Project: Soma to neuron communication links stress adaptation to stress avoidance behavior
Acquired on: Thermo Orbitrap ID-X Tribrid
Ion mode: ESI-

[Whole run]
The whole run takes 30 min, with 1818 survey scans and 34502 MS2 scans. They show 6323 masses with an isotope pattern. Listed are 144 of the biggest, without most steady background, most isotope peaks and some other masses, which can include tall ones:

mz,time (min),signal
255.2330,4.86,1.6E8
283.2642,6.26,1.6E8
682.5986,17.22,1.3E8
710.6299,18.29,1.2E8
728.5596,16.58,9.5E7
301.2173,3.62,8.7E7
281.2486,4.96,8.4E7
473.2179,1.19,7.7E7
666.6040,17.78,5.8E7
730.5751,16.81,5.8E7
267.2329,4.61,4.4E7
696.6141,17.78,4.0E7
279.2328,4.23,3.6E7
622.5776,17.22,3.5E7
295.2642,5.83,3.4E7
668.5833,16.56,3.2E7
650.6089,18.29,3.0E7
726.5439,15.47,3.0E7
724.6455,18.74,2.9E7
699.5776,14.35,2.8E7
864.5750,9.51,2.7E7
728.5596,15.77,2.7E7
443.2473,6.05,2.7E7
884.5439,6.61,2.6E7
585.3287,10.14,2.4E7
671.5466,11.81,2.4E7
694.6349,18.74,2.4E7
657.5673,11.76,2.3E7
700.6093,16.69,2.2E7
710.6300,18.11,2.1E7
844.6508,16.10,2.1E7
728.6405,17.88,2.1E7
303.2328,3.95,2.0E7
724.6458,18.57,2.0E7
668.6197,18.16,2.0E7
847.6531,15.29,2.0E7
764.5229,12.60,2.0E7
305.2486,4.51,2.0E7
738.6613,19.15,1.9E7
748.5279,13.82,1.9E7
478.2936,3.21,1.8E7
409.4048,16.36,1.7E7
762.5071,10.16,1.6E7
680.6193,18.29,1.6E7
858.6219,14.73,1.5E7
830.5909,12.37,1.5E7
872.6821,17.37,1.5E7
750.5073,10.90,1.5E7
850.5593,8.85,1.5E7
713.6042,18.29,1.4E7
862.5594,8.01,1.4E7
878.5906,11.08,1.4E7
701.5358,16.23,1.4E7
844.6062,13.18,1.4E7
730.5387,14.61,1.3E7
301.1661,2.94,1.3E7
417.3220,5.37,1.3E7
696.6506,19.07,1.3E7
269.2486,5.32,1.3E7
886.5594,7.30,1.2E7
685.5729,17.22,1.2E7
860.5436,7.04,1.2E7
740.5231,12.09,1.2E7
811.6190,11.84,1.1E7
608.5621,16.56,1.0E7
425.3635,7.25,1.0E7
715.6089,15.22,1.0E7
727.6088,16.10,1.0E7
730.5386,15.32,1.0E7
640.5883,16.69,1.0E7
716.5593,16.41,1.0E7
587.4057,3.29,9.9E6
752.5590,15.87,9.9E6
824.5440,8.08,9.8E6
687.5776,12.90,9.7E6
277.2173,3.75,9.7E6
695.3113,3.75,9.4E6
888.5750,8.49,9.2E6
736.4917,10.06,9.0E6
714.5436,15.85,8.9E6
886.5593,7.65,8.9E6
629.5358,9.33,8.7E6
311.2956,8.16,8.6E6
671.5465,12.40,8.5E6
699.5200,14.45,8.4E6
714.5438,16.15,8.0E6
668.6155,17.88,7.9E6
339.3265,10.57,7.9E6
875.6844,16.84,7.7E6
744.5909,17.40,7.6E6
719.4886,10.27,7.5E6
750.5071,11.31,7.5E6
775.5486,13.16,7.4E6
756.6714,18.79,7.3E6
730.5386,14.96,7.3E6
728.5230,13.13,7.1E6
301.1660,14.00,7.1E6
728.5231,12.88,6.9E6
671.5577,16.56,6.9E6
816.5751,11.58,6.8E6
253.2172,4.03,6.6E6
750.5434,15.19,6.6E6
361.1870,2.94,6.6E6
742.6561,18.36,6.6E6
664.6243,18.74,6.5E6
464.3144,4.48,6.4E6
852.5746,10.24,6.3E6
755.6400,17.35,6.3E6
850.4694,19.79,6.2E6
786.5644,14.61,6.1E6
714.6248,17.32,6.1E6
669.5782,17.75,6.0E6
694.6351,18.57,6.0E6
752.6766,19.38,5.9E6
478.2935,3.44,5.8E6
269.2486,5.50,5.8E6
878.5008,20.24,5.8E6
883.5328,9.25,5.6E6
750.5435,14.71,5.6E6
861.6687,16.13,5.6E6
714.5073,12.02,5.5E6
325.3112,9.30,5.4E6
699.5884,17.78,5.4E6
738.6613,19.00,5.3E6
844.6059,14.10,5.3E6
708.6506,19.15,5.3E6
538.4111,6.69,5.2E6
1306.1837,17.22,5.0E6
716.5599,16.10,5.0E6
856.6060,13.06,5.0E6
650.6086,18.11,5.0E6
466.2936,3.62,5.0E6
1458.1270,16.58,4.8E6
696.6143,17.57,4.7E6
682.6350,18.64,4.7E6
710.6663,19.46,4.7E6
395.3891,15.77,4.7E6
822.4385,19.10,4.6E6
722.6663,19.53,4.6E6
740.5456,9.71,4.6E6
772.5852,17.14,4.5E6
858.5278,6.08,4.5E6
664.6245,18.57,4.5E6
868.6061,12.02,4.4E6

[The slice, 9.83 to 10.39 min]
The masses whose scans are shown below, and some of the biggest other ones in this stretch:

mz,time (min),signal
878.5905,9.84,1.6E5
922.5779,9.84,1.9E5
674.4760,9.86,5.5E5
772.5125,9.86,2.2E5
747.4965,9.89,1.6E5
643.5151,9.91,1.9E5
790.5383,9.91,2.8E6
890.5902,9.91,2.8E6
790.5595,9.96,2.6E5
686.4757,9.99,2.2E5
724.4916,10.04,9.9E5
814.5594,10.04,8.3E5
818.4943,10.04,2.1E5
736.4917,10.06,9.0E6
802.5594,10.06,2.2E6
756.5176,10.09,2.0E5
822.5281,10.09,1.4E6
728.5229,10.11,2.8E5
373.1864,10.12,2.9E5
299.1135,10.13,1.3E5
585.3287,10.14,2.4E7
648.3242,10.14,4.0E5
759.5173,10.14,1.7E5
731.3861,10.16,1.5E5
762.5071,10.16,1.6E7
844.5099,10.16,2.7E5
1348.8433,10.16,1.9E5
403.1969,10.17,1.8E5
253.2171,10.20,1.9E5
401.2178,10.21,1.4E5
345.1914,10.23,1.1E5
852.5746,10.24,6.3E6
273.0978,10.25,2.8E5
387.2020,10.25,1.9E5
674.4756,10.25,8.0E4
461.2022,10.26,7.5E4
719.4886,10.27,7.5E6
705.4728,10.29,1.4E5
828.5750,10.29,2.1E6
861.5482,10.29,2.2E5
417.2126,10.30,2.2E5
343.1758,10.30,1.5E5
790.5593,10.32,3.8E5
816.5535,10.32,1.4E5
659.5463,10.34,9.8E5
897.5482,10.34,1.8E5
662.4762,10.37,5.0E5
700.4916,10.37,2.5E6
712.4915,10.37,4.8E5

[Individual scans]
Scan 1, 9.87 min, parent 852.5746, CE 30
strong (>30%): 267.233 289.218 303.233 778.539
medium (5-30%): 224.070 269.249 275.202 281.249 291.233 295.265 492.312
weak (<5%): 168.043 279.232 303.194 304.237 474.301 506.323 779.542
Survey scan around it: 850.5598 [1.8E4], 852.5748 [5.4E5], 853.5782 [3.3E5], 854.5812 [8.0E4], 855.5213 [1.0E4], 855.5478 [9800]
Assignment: Lipid: PC 37:5 (C45H80NO8P, [M+CH3COO]-).
Peak assignments: 168.043 = C4H11NO4P- | 224.070 = C7H15NO5P- | 267.233 = C17H31O2- | 269.249 = C17H33O2- | 275.202 = C18H27O2- | 281.249 = C18H33O2- | 289.218 = C19H29O2- | 291.233 = C19H31O2- | 295.265 = C19H35O2- | 303.233 = C20H31O2- | 778.539 = C44H77NO8P-

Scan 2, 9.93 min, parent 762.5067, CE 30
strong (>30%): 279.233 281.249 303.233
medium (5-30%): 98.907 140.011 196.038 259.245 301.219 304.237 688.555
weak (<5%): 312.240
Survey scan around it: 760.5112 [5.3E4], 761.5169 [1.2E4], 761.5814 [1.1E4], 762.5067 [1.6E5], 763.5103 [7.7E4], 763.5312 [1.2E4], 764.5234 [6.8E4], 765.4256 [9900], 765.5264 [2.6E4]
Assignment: The fragments point to phosphatidylethanolamine: PE 18:2_20:4, C43H74NO8P, [M-H]-.
Peak assignments: 140.011 = C2H7NO4P- | 196.038 = C5H11NO5P- | 279.233 = C18H31O2- | 281.249 = C18H33O2- | 303.233 = C20H31O2-

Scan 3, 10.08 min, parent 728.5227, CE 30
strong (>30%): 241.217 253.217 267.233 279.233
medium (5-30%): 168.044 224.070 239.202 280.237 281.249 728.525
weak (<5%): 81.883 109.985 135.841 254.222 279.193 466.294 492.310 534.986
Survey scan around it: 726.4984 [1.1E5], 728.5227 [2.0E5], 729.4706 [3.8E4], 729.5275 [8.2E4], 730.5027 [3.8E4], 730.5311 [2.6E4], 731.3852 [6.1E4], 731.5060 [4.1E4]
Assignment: Composition C40H75NO8P-; not identified further. (p = 1.00). Likely class: Glycerophospholipids.
Peak assignments: 168.044 = C4H11NO4P- | 224.070 = C7H15NO5P- | 239.202 = C15H27O2- | 241.217 = C15H29O2- | 253.217 = C16H29O2- | 267.233 = C17H31O2- | 279.233 = C18H31O2- | 281.249 = C18H33O2- | 728.525 = C40H75NO8P- (precursor)

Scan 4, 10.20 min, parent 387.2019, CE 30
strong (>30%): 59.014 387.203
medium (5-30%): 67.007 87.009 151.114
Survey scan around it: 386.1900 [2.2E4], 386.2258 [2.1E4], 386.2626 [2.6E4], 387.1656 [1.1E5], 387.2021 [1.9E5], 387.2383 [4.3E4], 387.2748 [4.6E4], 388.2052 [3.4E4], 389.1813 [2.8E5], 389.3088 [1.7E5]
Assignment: Composition C19H31O8-; not identified further. (p = 0.91).
Peak assignments: 59.014 = C2H3O2- | 87.009 = C3H3O3- | 387.203 = C19H31O8- (precursor)

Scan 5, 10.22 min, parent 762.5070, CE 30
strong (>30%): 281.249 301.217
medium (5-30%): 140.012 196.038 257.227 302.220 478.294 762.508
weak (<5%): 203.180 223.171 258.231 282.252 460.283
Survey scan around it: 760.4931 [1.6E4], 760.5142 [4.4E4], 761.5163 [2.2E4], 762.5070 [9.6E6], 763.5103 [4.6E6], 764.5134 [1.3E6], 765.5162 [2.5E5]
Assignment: Fragments are those of a phosphatidylethanolamine. Mass fits PE 18:1_20:5, C43H74NO8P, as [M-H]-.
Peak assignments: 140.012 = C2H7NO4P- | 196.038 = C5H11NO5P- | 257.227 = C19H29- | 281.249 = C18H33O2- | 301.217 = C20H29O2- | 478.294 = C23H45NO7P- | 762.508 = C43H73NO8P- (precursor)

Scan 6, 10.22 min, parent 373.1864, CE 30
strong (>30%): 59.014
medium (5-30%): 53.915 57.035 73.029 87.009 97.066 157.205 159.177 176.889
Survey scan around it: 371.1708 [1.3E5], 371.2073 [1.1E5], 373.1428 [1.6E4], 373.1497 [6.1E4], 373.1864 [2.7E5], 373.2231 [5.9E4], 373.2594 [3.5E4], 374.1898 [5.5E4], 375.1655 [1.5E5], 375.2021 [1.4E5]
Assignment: Composition C18H29O8-; not identified further. (p = 0.98).
Peak assignments: 57.035 = C3H5O- | 59.014 = C2H3O2- | 73.029 = C3H5O2- | 87.009 = C3H3O3- | 97.066 = C6H9O-

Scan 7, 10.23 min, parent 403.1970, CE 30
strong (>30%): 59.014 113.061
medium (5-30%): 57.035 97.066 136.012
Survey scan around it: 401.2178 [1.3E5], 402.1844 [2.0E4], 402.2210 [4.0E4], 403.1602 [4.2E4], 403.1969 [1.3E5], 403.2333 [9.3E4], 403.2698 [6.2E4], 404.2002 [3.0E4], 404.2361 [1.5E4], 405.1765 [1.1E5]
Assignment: Composition C19H31O9-; not identified further. (p = 0.99).
Peak assignments: 57.035 = C3H5O- | 59.014 = C2H3O2- | 97.066 = C6H9O- | 113.061 = C6H9O2-

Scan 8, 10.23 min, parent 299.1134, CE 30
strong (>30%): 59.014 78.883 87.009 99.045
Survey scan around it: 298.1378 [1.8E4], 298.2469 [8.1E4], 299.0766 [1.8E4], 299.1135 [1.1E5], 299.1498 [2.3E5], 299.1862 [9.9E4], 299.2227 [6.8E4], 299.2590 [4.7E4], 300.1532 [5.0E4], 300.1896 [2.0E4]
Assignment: Composition C14H19O7-; not identified further. (p = 0.97).
Peak assignments: 59.014 = C2H3O2- | 87.009 = C3H3O3- | 99.045 = C5H7O2-

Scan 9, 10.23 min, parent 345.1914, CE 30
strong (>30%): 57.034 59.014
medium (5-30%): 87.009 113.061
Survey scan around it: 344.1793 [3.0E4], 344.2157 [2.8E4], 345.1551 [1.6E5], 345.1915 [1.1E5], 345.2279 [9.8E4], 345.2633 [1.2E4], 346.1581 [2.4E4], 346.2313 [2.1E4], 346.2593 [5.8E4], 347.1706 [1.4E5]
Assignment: Composition C17H29O7-; not identified further. (p = 0.98).
Peak assignments: 57.034 = C3H5O- | 59.014 = C2H3O2- | 87.009 = C3H3O3- | 113.061 = C6H9O2-

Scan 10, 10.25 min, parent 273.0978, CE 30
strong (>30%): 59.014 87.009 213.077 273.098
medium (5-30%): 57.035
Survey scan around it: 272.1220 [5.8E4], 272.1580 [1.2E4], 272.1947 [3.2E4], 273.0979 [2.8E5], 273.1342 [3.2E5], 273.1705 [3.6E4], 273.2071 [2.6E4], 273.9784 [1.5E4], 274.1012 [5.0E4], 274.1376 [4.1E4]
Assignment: Composition C12H17O7-; not identified further. (p = 0.99).
Peak assignments: 57.035 = C3H5O- | 59.014 = C2H3O2- | 87.009 = C3H3O3- | 213.077 = C10H13O5- | 273.098 = C12H17O7- (precursor)

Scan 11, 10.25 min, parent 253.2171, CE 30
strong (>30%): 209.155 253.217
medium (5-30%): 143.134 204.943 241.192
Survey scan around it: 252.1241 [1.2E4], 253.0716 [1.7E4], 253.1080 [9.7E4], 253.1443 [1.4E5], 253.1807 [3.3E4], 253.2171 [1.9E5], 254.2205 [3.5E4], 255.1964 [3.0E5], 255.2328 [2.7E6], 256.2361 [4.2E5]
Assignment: Composition C16H29O2-; not identified further. Possibly formed in the source. (p = 1.00).
Peak assignments: 209.155 = C13H21O2- | 253.217 = C16H29O2- (precursor)

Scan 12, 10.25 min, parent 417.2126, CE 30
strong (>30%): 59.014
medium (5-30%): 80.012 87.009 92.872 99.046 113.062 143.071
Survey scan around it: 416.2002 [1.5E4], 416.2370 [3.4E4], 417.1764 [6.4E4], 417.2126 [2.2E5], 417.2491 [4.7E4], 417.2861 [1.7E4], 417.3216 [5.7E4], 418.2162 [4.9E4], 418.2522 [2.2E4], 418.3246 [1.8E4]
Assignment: Composition C20H33O9-; not identified further. (p = 0.97).
Peak assignments: 59.014 = C2H3O2- | 87.009 = C3H3O3- | 99.046 = C5H7O2- | 113.062 = C6H9O2- | 143.071 = C7H11O3-

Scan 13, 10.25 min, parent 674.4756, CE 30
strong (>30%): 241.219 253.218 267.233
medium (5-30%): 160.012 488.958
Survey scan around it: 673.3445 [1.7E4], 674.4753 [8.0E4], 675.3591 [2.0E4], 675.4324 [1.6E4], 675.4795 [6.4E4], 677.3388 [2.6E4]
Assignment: Likely formula C36H70NO8P ([M-H]-, ion C36H69NO8P-). (p = 0.97). Likely class: Glycerophospholipids.
Peak assignments: 253.218 = C16H29O2- | 267.233 = C17H31O2-

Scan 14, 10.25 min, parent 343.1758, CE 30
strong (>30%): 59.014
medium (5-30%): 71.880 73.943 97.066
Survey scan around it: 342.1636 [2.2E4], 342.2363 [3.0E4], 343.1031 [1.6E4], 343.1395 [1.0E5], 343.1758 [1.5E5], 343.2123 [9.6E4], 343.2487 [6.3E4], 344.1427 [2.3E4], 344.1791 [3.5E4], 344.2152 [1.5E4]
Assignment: Composition C17H27O7-; not identified further. (p = 0.94).
Peak assignments: 59.014 = C2H3O2- | 97.066 = C6H9O-

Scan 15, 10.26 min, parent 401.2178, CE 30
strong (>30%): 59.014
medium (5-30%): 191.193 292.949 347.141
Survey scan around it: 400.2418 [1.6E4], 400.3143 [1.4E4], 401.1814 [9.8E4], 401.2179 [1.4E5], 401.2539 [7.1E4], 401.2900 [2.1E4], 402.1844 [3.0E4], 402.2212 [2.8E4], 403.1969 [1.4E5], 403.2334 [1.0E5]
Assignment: Composition C20H33O8-; not identified further. (p = 0.92).
Peak assignments: 59.014 = C2H3O2-

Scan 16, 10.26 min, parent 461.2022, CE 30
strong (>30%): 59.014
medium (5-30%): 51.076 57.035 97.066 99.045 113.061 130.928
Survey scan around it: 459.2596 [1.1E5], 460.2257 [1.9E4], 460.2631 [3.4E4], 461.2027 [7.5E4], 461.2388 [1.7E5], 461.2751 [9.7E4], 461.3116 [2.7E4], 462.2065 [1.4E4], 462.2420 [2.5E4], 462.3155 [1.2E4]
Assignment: Composition C21H33O11-; not identified further. (p = 0.99).
Peak assignments: 57.035 = C3H5O- | 59.014 = C2H3O2- | 97.066 = C6H9O- | 99.045 = C5H7O2- | 113.061 = C6H9O2-

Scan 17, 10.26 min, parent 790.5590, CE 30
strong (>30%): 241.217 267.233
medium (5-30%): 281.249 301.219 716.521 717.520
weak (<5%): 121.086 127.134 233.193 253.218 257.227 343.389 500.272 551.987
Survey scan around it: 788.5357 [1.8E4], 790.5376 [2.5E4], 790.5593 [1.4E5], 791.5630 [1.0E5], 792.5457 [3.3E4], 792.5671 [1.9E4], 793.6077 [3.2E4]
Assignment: Lipid: PC 15:0_17:1 (C40H78NO8P, [M+CH3COO]-). Chain lengths come from the fragments; sn-positions and double-bond positions are open.
Peak assignments: 241.217 = C15H29O2- | 253.218 = C16H29O2- | 257.227 = C19H29- | 267.233 = C17H31O2- | 281.249 = C18H33O2-

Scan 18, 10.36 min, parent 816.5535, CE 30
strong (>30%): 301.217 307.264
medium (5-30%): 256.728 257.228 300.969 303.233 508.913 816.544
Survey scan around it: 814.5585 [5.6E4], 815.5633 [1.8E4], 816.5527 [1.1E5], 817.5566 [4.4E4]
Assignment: Likely formula C47H80NO8P ([M-H]-, ion C47H79NO8P-). (p = 0.93). Likely class: Glycerophospholipids.
Peak assignments: 257.228 = C19H29- | 301.217 = C20H29O2- | 303.233 = C20H31O2- | 307.264 = C20H35O2-
Possible structures for C47H80NO8P [M-H]- (probability): CCC=CCC=CCC=CCC=CCC=CCCCC(=O)OC(COC(=O)CCCCCCCCCC=CCC=CCCCCC)COP(=O)(O)OCCN(C)C, p=0.45 | other, p=0.55

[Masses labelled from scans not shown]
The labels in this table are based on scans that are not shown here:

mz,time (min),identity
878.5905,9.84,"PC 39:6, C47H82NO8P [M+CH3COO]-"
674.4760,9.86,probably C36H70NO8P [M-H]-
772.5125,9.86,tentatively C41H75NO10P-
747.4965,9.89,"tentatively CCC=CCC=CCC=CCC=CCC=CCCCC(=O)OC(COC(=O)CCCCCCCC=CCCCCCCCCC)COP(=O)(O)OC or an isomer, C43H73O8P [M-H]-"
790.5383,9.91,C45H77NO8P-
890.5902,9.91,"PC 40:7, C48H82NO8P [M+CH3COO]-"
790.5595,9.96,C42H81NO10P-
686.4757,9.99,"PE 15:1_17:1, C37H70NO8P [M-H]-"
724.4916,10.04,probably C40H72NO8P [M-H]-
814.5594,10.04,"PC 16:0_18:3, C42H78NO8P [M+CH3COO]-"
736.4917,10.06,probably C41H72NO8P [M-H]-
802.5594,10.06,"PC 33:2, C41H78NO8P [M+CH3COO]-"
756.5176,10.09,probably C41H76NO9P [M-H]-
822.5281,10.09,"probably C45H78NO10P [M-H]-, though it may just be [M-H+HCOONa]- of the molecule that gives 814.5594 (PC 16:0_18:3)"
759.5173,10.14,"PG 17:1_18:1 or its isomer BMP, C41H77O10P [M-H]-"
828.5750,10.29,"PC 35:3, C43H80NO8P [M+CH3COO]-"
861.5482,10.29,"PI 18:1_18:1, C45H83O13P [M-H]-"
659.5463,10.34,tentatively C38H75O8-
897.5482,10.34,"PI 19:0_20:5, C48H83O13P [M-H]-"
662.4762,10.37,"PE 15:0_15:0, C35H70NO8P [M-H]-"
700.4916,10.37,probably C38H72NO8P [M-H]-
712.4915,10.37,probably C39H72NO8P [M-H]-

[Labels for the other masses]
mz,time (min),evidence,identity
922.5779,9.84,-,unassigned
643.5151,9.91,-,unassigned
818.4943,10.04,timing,probably [M-H+CH3COONa]- of the molecule that gives 736.4917 (C41H72NO8P)
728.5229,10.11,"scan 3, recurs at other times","C40H75NO8P- (perhaps background, or a peak's tail)"
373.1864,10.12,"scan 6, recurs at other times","C18H29O8- (perhaps background, or a peak's tail)"
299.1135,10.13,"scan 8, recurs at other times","C14H19O7- (perhaps background, or a peak's tail)"
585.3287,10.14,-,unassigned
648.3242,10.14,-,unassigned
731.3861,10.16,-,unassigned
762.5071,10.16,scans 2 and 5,"PE 18:2_20:4, C43H74NO8P [M-H]-"
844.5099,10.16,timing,probably [M-H+CH3COONa]- of the molecule that gives 762.5071 (PE 18:2_20:4)
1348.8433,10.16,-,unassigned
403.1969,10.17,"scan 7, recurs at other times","C19H31O9- (perhaps background, or a peak's tail)"
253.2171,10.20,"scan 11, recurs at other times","C16H29O2- (perhaps background, or a peak's tail)"
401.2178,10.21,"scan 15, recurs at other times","C20H33O8- (perhaps background, or a peak's tail)"
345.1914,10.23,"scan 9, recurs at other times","C17H29O7- (perhaps background, or a peak's tail)"
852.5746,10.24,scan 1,"PC 37:5, C45H80NO8P [M+CH3COO]-"
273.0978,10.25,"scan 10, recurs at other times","C12H17O7- (perhaps background, or a peak's tail)"
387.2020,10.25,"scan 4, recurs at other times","C19H31O8- (perhaps background, or a peak's tail)"
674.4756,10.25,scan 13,probably C36H70NO8P [M-H]-
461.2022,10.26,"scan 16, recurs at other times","C21H33O11- (perhaps background, or a peak's tail)"
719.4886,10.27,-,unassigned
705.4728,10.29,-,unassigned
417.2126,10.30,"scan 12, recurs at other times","C20H33O9- (perhaps background, or a peak's tail)"
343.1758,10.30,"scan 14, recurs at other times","C17H27O7- (perhaps background, or a peak's tail)"
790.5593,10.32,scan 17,"PC 15:0_17:1, C40H78NO8P [M+CH3COO]-"
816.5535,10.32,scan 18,probably C47H80NO8P [M-H]-

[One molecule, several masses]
- At 10.06 min, 2 masses probably come from one molecule, C41H72NO8P: 736.4917 [M-H]- and 818.4943 [M-H+CH3COONa]-.
- At 10.16 min, 2 masses probably come from one molecule, PE 18:2_20:4 (C43H74NO8P): 762.5071 [M-H]- and 844.5099 [M-H+CH3COONa]-.